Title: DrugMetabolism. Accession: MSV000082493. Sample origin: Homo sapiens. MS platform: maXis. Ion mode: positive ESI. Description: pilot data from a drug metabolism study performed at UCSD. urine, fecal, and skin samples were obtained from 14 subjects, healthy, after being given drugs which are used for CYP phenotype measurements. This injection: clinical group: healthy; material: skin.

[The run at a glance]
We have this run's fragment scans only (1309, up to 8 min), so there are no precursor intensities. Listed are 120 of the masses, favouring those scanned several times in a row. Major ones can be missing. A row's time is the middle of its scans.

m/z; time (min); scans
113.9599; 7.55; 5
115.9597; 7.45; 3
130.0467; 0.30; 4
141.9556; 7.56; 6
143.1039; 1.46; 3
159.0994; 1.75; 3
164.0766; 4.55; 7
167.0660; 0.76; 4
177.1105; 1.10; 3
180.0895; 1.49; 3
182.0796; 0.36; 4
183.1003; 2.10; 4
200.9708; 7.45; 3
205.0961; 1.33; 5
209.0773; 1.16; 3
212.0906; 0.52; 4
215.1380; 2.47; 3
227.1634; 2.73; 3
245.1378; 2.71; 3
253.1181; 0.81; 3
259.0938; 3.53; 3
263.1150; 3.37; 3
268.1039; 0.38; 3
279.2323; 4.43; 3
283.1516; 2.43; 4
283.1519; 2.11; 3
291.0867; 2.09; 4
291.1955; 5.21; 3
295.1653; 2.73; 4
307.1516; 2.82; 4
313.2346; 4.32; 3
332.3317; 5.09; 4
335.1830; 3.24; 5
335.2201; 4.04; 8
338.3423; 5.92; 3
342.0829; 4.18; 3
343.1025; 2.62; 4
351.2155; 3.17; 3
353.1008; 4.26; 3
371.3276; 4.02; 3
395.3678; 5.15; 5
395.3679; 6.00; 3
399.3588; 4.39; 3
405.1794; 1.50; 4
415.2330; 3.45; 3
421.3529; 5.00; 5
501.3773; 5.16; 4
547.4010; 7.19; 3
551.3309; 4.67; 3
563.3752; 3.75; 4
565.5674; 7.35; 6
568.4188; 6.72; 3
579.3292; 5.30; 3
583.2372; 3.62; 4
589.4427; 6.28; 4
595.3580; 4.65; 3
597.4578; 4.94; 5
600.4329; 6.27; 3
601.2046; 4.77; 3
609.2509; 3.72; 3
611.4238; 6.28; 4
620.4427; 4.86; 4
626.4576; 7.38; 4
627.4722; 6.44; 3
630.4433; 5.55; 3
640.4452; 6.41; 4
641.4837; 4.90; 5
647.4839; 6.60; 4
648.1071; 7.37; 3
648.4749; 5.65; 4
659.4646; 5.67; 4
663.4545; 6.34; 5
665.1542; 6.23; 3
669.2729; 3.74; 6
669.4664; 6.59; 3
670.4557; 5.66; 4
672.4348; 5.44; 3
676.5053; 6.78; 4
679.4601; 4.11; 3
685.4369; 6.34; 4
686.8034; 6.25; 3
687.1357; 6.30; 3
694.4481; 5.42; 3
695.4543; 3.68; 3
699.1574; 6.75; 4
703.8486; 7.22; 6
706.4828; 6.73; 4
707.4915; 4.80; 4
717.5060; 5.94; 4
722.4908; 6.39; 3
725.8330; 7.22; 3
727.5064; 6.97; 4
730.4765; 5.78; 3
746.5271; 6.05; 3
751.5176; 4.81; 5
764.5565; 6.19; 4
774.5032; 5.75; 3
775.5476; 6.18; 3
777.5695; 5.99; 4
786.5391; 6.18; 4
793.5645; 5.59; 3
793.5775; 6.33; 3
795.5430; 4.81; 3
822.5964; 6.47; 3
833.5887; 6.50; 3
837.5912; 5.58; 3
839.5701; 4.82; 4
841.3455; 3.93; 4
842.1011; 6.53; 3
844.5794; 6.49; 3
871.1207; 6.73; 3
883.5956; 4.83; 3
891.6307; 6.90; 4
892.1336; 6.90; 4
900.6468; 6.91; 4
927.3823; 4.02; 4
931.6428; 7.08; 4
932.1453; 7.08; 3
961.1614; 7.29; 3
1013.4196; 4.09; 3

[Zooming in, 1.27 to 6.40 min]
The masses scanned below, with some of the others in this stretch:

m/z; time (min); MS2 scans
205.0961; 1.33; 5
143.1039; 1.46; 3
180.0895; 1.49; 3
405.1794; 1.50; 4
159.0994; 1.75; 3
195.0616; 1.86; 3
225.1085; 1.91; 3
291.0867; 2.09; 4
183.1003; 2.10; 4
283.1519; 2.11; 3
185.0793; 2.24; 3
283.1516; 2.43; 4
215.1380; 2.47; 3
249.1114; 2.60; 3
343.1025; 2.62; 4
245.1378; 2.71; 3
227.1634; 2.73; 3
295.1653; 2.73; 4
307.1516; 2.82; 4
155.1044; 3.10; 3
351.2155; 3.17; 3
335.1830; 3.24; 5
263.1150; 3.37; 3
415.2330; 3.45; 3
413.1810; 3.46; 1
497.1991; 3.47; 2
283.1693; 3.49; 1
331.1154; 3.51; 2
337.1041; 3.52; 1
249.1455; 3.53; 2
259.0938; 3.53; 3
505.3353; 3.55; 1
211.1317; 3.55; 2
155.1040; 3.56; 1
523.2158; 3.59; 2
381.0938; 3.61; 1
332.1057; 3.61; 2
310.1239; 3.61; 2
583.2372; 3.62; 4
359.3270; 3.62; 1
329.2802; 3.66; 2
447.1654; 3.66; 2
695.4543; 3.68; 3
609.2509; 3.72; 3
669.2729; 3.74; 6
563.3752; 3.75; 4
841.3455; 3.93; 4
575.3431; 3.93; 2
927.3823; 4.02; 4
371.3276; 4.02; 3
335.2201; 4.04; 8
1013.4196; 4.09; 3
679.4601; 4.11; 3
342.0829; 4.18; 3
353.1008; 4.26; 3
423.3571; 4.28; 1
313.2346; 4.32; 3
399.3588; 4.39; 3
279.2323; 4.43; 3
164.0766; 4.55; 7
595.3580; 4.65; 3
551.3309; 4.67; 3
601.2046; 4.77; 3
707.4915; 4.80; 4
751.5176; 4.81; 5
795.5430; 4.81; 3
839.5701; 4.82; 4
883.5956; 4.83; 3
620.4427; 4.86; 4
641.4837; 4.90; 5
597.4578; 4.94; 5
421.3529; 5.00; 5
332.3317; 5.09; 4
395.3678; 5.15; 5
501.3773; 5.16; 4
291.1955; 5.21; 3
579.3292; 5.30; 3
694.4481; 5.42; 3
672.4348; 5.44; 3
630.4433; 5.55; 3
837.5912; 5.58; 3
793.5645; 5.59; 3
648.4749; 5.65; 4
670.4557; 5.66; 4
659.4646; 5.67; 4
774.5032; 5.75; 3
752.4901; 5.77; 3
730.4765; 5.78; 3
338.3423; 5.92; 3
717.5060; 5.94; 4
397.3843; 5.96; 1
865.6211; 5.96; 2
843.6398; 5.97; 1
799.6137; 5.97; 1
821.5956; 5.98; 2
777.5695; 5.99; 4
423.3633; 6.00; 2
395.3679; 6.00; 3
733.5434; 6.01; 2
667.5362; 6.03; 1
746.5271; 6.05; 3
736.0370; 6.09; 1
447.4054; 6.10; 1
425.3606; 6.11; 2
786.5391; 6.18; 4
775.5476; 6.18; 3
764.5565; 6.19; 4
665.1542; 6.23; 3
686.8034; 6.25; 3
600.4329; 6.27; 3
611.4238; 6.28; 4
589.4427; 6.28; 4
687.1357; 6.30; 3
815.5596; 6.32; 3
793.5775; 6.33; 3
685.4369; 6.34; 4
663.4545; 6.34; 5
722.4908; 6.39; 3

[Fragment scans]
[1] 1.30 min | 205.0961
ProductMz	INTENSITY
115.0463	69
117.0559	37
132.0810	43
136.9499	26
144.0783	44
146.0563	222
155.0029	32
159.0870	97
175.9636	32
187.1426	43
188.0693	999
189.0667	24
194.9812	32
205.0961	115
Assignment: Level 2: Tryptophan | C11H12N2O2 | [M+H]+ | NC(Cc1c[nH]c2ccccc12)C(=O)O The isomer O=C(O)CNCc1c[nH]c2ccccc12 fits about as well. Class: Organoheterocyclic compounds > Indoles and derivatives.
Peaks:
132.0810: C9H10N+ loss of C2H3NO2
188.0693: C11H10NO2+ loss of NH3
205.0961: precursor

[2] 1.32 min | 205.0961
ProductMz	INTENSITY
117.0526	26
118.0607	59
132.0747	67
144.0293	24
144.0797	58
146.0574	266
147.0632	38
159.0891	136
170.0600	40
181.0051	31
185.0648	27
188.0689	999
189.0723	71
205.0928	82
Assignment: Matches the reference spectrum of Tryptophan. Formula C11H12N2O2, ion [M+H]+, structure NC(Cc1c[nH]c2ccccc12)C(=O)O. Could also be O=C(O)CNCc1c[nH]c2ccccc12. Compound class: Indoles and derivatives.
Peaks:
144.0797: C10H10N+ loss of CH3NO2
170.0600: C11H8NO+ loss of H2O + NH3
188.0689: C11H10NO2+ loss of NH3

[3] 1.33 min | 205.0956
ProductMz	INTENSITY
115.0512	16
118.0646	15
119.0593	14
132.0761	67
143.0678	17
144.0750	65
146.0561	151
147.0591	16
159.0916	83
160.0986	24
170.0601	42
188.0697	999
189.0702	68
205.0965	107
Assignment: Putatively Tryptophan (C11H12N2O2, [M+H]+): NC(Cc1c[nH]c2ccccc12)C(=O)O. (Organoheterocyclic compounds / Indoles and derivatives).
Peaks:
118.0646: C8H8N+ (piece *c1c[nH]c2ccccc12)
159.0916: C10H11N2+ tryptophan immonium
170.0601: C11H8NO+ loss of H2O + NH3
188.0697: C11H10NO2+ loss of NH3
205.0965: precursor

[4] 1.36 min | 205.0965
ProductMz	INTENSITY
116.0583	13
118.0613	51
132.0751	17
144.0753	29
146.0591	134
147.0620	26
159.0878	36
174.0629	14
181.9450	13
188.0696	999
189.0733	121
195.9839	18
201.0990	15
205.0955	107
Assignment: Tryptophan, C11H12N2O2, [M+H]+, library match (level 2). SMILES NC(Cc1c[nH]c2ccccc12)C(=O)O The spectrum does not separate it from O=C(O)CNCc1c[nH]c2ccccc12. Class: Organoheterocyclic compounds > Indoles and derivatives.
Peaks:
146.0591: C9H8NO+ loss of C2H5NO
188.0696: C11H10NO2+ loss of NH3
205.0955: precursor

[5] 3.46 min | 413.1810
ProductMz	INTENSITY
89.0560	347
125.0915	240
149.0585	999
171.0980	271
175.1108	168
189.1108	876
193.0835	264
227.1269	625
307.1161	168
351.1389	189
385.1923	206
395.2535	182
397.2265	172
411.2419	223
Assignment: Ion C20H29O9+, likely [M+H]+ of C20H28O9; structure open. This scan alone may not settle the call. Estimated probability 0.77.
Peaks:
149.0585: C9H9O2+
175.1108: C12H15O+
189.1108: C9H17O4+
193.0835: C11H13O3+
227.1269: C12H19O4+
307.1161: C16H19O6+
351.1389: C18H23O7+ loss of C2H6O2

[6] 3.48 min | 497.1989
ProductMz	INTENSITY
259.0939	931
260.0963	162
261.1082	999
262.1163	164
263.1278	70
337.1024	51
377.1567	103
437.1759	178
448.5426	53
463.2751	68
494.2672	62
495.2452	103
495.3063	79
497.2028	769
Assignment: Ion formula probably C22H34NaO11+. This scan alone may not settle the call. Estimated probability 0.73.
Peaks:
263.1278: C15H19O4+
437.1759: C20H30NaO9+ loss of C2H4O2
497.2028: precursor

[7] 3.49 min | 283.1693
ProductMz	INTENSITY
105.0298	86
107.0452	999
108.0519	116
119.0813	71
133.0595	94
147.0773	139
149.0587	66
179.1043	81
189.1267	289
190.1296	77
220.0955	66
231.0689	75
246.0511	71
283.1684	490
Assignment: Ion formula probably C19H23O2+. Much of the strong signal is not assigned to this ion.

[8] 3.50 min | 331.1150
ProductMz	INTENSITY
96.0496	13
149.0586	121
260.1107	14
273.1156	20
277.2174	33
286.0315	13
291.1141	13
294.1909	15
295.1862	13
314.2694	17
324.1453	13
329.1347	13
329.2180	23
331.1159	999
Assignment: Ion formula probably C18H19O6+. This scan alone may not settle the call.

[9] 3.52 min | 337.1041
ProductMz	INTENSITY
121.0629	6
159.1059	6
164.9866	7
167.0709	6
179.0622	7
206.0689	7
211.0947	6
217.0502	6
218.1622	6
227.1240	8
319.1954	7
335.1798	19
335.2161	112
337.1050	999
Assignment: Ion formula probably C18H18NaO5+. Another ion of the same compound would help confirm this.

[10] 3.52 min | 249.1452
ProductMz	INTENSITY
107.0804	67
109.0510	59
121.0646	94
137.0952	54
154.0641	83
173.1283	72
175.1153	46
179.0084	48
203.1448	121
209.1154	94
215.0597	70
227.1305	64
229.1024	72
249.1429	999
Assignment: Ion formula C13H22NaO3+; adduct and structure open. Another ion of the same compound would help confirm this.

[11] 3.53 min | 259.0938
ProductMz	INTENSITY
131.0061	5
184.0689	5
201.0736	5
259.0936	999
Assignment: Ion formula probably C13H16NaO4+. This scan alone may not settle the call.

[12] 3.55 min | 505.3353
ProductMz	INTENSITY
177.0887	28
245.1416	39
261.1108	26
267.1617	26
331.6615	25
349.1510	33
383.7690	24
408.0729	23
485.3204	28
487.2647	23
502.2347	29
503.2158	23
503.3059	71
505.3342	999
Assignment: Ion formula probably C24H50NaO9+. Another ion of the same compound would help confirm this.

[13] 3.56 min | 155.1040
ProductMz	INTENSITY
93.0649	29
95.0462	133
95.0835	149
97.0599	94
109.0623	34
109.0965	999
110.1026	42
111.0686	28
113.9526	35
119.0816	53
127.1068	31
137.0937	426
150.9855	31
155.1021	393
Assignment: Ion formula probably C7H16NaO2+.

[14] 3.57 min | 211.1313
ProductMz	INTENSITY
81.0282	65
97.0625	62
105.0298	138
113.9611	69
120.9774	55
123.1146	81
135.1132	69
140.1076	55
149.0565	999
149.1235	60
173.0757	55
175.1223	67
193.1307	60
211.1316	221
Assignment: Ion formula C12H19O3+; adduct and structure open. This scan alone may not settle the call. Much of the strong signal is not assigned to this ion.

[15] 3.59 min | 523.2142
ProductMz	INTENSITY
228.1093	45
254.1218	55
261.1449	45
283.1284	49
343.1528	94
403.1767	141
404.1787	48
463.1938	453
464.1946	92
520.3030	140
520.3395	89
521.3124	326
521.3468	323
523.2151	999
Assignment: Ion formula probably C24H36NaO11+.

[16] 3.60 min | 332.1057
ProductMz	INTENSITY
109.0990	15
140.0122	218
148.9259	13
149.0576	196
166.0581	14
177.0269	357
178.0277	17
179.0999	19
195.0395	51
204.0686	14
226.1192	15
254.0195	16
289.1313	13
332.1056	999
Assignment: Ion formula probably C12H24NNaO4PS+. Another ion of the same compound would help confirm this.

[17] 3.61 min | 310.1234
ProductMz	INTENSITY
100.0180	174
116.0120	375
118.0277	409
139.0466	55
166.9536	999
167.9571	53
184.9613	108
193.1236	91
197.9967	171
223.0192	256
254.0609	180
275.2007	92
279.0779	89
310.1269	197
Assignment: Ion C12H25NO4PS+, likely [M+H]+ of C12H24NO4PS; structure open. Estimated probability 0.80.
Peaks:
118.0277: C7H4NO+
197.9967: C4H9NO4PS+
223.0192: C7H12O4PS+ loss of C5H13N
254.0609: C8H17NO4PS+ loss of C4H8
279.0779: C11H20O4PS+ loss of CH5N

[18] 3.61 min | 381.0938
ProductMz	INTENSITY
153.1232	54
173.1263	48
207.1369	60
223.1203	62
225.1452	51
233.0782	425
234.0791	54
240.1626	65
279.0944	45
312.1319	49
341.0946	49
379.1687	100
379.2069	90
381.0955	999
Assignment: Candidate ion formulas, none certain: C17H21N2O4S2+ 0.11.

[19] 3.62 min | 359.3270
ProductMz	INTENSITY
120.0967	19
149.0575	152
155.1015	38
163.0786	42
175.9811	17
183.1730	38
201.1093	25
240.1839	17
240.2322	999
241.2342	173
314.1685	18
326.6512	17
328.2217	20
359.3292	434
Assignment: [M]+ of C20H43N2O3; a weak lead is CCCCCCCCCCCC(=O)NCCC[N+](C)(C)CC(O)CO or something close to it. Estimated probability 0.69. Class: Fatty Acyls. This scan alone may not settle the call.
Peaks:
240.2322: C15H30NO+
359.3292: precursor

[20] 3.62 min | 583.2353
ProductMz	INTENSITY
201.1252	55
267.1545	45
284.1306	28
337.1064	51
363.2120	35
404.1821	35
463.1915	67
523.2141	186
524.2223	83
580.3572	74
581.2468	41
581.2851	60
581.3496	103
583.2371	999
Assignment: Ion formula probably C26H40NaO13+. Estimated probability 0.53.
Peaks:
267.1545: C13H24NaO4+
337.1064: C11H22NaO10+
583.2371: precursor

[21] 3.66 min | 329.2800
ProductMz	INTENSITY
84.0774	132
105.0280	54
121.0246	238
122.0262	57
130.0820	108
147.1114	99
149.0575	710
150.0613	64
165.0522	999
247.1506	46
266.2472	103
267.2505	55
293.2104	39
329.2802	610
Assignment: Ion formula C18H37N2O3+; adduct and structure open.

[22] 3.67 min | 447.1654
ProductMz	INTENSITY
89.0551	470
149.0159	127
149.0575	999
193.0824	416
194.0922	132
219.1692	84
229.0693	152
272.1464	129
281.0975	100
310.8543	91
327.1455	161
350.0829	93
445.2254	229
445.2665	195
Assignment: Ion formula probably C23H27O9+. This scan alone may not settle the call.

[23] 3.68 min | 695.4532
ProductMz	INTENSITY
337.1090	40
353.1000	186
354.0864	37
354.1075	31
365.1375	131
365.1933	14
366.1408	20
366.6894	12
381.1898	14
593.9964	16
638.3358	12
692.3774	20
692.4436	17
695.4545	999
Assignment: Candidate ion formulas, none certain: C42H63O8+ 0.14.

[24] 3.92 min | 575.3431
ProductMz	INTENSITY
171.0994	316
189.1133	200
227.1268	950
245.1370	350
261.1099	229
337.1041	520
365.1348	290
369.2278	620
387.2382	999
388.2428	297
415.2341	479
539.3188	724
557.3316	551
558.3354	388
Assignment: Ion C29H51O11+, likely [M+H]+ of C29H50O11; structure open. Estimated probability 0.93. Class: Glycerolipids.
Peaks:
171.0994: C9H15O3+
189.1133: C9H17O4+
227.1268: C12H19O4+
245.1370: C12H21O5+
261.1099: C15H17O4+
369.2278: C20H33O6+
387.2382: C20H35O7+
415.2341: C21H35O8+
539.3188: C29H47O9+ loss of 2 H2O
557.3316: C29H49O10+ loss of H2O

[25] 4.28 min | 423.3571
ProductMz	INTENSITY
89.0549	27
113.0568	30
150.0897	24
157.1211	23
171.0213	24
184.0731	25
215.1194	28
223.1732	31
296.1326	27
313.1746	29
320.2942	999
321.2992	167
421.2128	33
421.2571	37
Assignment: Ion C25H47N2O3+, likely [M+H]+ of C25H46N2O3; structure open. This scan alone may not settle the call. Estimated probability 0.77.
Candidates for C25H46N2O3 [M+H]+, with the chance of each:
CCCCCC=CCC=CCCCCCCCC(=O)NCCC[N+](C)(C)CC(=O)[O-], p=0.41
none of these, p=0.59
Peaks:
320.2942: C21H38NO+

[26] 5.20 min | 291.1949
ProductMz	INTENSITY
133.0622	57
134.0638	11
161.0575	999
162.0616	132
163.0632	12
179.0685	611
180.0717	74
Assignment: [M+H]+ of Octinoxate (C18H26O3); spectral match. C(=O)(C=Cc1ccc(OC)cc1)OCC(CC)CCCC. Belongs to Cinnamic acids and derivatives.
Peaks:
161.0575: C10H9O2+ (piece *C(=O)C=Cc1ccc(OC)cc1)
179.0685: C10H11O3+ (piece *OC(=O)C=Cc1ccc(OC)cc1)

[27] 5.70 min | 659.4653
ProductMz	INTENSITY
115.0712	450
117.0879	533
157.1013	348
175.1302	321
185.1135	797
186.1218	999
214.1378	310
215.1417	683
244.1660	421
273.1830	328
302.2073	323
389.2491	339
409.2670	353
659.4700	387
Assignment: Formula only (level 4): C34H56F2N10O, [M+H]+.
Peaks:
214.1378: C12H18F2N+
659.4700: precursor

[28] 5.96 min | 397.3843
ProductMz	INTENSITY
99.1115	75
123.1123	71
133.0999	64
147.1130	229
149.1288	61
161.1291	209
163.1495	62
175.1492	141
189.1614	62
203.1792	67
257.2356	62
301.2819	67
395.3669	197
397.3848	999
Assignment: Ion formula C29H49+; adduct and structure open. This scan alone may not settle the call.

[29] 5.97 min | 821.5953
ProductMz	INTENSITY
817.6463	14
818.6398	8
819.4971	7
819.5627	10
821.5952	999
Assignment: Ion formula probably C42H86NaO13+. Another ion of the same compound would help confirm this.

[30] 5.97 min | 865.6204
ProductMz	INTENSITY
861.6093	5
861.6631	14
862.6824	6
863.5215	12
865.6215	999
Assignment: Ion formula probably C44H90NaO14+. Another ion of the same compound would help confirm this.

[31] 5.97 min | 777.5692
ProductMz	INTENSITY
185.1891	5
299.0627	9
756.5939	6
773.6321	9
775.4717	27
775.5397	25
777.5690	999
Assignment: Ion formula C40H82NaO12+; adduct and structure open. Another ion of the same compound would help confirm this.

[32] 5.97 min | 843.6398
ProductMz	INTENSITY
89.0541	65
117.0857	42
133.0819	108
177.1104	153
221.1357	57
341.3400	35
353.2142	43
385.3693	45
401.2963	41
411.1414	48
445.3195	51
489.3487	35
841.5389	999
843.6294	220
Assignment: Ion formula probably C44H91O14+. This scan alone may not settle the call. Much of the strong signal is not assigned to this ion.

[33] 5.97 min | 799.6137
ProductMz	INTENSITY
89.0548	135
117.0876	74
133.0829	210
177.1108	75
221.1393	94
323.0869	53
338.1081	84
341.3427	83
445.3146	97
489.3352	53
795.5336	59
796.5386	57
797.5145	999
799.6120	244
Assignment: Ion formula probably C42H87O13+. Another ion of the same compound would help confirm this. Much of the strong signal is not assigned to this ion.

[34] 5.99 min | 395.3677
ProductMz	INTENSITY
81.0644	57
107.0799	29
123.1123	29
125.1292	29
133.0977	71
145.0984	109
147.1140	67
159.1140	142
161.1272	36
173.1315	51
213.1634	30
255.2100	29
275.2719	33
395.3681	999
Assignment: Ion formula C29H47+; adduct and structure open. This scan alone may not settle the call.

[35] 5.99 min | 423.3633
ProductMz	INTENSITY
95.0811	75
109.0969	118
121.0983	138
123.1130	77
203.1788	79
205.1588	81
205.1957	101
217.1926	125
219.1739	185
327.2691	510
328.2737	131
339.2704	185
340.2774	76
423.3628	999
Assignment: Ion C30H47O+, likely [M+H]+ of C30H46O; structure open. Estimated probability 0.82.
Peaks:
203.1788: C15H23+
205.1588: C14H21O+
205.1957: C15H25+
217.1926: C16H25+
219.1739: C15H23O+
327.2691: C23H35O+ loss of C7H12
339.2704: C24H35O+ loss of C6H12
423.3628: precursor

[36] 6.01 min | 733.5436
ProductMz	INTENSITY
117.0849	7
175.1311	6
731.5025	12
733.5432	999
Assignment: Ion formula probably C38H78NaO11+. Another ion of the same compound would help confirm this.

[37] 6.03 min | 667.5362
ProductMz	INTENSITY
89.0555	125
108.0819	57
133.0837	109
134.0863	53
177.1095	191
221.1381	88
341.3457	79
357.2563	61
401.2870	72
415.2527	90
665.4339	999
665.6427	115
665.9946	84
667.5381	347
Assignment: Ion C36H75O10+, likely [M+H]+ of C36H74O10; structure open.

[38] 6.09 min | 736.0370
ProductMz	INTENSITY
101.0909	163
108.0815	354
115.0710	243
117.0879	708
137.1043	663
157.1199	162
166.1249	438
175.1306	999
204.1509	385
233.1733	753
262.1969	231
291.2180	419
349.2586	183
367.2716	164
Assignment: By mass alone: 108.0815 C7H10N+.

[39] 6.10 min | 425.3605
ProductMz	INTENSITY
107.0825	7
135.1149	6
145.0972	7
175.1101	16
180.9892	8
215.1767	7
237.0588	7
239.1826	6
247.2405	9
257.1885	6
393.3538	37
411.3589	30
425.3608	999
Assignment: Ion formula C24H50NaO4+; adduct and structure open. Another ion of the same compound would help confirm this.

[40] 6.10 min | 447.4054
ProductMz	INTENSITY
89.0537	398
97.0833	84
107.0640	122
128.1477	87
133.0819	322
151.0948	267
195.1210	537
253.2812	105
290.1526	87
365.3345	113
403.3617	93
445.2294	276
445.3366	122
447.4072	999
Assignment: Ion formula probably C26H55O5+. This scan alone may not settle the call.

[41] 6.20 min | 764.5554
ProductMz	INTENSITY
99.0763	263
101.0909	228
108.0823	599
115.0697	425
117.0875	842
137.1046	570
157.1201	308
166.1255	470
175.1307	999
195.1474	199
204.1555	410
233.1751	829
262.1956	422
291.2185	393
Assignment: Ion formula probably C42H79NNaO9+. Another ion of the same compound would help confirm this. Much of the strong signal is not assigned to this ion.

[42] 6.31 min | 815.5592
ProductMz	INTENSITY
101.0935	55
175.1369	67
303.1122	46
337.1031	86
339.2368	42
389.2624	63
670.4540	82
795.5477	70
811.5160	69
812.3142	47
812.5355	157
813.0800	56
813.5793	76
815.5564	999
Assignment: Ion formula probably C46H81NaO8P+. Another ion of the same compound would help confirm this.

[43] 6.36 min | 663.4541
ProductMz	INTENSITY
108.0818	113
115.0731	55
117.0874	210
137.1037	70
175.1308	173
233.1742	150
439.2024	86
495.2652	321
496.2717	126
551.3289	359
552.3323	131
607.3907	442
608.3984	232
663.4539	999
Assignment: Level 3: C42H63O4P | [M+H]+ | Tris(2,4-di-tert-butylphenyl)phosphate or isomer | CC(C)(C)c1ccc(OP(=O)(Oc2ccc(C(C)(C)C)cc2C(C)(C)C)Oc2ccc(C(C)(C)C)cc2C(C)(C)C)c(C(C)(C)C)c1. Belongs to Organic phosphoric acids and derivatives.
Peaks:
439.2024: C26H32O4P+
495.2652: C30H40O4P+
551.3289: C34H48O4P+
607.3907: C38H56O4P+ loss of C4H8
663.4539: precursor

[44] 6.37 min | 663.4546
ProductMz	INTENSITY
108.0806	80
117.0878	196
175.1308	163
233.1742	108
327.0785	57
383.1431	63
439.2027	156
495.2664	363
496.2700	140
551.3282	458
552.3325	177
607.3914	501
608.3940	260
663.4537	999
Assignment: Formula C42H63O4P, ion [M+H]+. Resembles Tris(2,4-di-tert-butylphenyl)phosphate (CC(C)(C)c1ccc(OP(=O)(Oc2ccc(C(C)(C)C)cc2C(C)(C)C)Oc2ccc(C(C)(C)C)cc2C(C)(C)C)c(C(C)(C)C)c1) but not peak for peak; possibly an isomer. Class: Organic acids and derivatives / Organic phosphoric acids and derivatives.
Peaks:
439.2027: C26H32O4P+
495.2664: C30H40O4P+
551.3282: C34H48O4P+
607.3914: C38H56O4P+ loss of C4H8
663.4537: precursor

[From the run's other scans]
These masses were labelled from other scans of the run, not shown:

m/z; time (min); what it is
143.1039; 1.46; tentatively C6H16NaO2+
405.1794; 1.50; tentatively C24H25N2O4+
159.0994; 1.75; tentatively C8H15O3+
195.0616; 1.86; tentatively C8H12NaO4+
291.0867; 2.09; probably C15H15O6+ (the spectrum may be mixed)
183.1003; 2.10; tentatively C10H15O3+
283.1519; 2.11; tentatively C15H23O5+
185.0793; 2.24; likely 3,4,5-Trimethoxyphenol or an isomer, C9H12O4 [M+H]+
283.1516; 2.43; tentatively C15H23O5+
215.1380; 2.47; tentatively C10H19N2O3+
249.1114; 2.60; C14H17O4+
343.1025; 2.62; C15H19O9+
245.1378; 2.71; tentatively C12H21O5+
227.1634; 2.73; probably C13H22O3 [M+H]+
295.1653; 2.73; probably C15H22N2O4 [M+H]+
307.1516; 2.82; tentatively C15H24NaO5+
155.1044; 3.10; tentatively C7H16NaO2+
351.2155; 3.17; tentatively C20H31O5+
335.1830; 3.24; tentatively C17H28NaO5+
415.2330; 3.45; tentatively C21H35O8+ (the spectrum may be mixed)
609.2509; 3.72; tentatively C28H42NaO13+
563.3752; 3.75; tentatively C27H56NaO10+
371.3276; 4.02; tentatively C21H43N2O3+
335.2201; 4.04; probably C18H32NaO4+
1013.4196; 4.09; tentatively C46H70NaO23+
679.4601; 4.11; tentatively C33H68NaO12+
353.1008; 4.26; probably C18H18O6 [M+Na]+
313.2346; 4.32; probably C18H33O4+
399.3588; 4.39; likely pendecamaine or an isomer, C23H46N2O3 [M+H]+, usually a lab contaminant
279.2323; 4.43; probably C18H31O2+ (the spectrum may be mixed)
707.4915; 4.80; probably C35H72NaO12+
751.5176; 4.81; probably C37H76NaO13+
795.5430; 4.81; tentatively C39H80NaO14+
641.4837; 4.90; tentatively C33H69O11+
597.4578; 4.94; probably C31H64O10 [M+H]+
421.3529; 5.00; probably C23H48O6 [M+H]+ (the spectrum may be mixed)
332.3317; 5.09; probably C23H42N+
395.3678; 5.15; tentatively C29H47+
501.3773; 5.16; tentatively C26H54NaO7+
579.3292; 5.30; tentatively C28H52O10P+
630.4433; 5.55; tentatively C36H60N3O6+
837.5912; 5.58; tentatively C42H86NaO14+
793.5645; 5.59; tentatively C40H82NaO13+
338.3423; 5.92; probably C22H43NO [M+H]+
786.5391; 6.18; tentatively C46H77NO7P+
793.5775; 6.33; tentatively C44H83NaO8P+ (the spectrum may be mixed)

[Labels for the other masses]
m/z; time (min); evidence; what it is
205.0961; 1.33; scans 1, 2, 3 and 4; putatively Tryptophan or an isomer, C11H12N2O2 [M+H]+
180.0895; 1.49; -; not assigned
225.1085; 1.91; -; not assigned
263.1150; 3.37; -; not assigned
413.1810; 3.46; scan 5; probably C20H28O9 [M+H]+
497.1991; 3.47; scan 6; tentatively C22H34NaO11+
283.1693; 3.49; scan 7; tentatively C19H23O2+ (the spectrum may be mixed)
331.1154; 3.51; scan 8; tentatively C18H19O6+
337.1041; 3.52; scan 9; tentatively C18H18NaO5+
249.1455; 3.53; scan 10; probably C13H22NaO3+
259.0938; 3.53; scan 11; tentatively C13H16NaO4+
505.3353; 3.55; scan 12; tentatively C24H50NaO9+
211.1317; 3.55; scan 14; probably C12H19O3+ (the spectrum may be mixed)
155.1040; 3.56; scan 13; tentatively C7H16NaO2+
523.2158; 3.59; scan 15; tentatively C24H36NaO11+
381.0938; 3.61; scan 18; not assigned
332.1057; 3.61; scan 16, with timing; probably [M+Na]+ of the molecule that gives 310.1239 (C12H24NO4PS)
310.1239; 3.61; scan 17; probably C12H24NO4PS [M+H]+
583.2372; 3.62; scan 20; tentatively C26H40NaO13+
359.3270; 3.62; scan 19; tentatively CCCCCCCCCCCC(=O)NCCC[N+](C)(C)CC(O)CO or an isomer, C20H43N2O3 [M]+, usually a lab contaminant
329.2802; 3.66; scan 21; probably C18H37N2O3+
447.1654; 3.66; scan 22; tentatively C23H27O9+
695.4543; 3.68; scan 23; not assigned
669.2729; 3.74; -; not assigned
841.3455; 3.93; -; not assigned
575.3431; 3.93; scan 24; probably C29H50O11 [M+H]+
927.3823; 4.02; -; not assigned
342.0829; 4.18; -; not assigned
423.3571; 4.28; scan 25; probably C25H46N2O3 [M+H]+
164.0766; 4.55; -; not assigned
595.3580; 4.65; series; likely an ethoxylated polymer, in a series 44.026 Da apart in neutral mass
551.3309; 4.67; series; likely an ethoxylated polymer, in a series 44.026 Da apart in neutral mass
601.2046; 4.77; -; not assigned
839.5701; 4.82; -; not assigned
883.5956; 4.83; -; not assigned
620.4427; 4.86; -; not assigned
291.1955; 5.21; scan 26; putatively Octinoxate, C18H26O3 [M+H]+, usually a lab contaminant
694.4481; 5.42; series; likely an ethoxylated polymer, in a series 44.026 Da apart in neutral mass
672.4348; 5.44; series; likely an ethoxylated polymer, in a series 44.026 Da apart in neutral mass
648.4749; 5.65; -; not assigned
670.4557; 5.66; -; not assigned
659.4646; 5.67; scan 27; probably C34H56F2N10O [M+H]+
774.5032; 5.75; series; likely an ethoxylated polymer, in a series 44.026 Da apart in neutral mass
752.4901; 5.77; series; likely an ethoxylated polymer, in a series 44.026 Da apart in neutral mass
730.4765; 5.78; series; likely an ethoxylated polymer, in a series 44.026 Da apart in neutral mass
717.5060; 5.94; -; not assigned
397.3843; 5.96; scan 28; probably C29H49+
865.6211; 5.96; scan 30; tentatively C44H90NaO14+
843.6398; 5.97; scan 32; tentatively C44H91O14+ (the spectrum may be mixed)
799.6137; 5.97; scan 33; tentatively C42H87O13+ (the spectrum may be mixed)
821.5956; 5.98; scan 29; tentatively C42H86NaO13+
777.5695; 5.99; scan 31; probably C40H82NaO12+
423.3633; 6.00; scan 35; probably C30H46O [M+H]+
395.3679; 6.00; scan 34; probably C29H47+
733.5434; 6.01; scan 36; tentatively C38H78NaO11+
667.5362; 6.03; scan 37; probably C36H74O10 [M+H]+
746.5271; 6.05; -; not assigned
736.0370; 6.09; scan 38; not assigned
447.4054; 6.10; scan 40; tentatively C26H55O5+
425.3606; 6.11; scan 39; probably C24H50NaO4+
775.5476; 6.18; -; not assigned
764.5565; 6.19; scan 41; tentatively C42H79NNaO9+ (the spectrum may be mixed)
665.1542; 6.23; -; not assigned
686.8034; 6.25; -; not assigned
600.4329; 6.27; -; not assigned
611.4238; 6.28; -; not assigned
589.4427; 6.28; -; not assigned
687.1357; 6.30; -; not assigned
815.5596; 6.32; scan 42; tentatively C46H81NaO8P+
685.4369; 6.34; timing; probably [M+Na]+ of the molecule that gives 663.4545 (tentatively Tris(2,4-di-tert-butylphenyl)phosphate or an isomer), usually a lab contaminant
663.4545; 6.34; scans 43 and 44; tentatively Tris(2,4-di-tert-butylphenyl)phosphate or an isomer, C42H63O4P [M+H]+, usually a lab contaminant
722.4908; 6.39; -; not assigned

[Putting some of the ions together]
- At 3.61 min, 2 masses probably come from one molecule, C12H24NO4PS: 310.1239 [M+H]+ and 332.1057 [M+Na]+.
- At 6.34 min, 2 masses probably come from one molecule, tentatively Tris(2,4-di-tert-butylphenyl)phosphate or an isomer (C42H63O4P), usually a lab contaminant: 663.4545 [M+H]+ and 685.4369 [M+Na]+.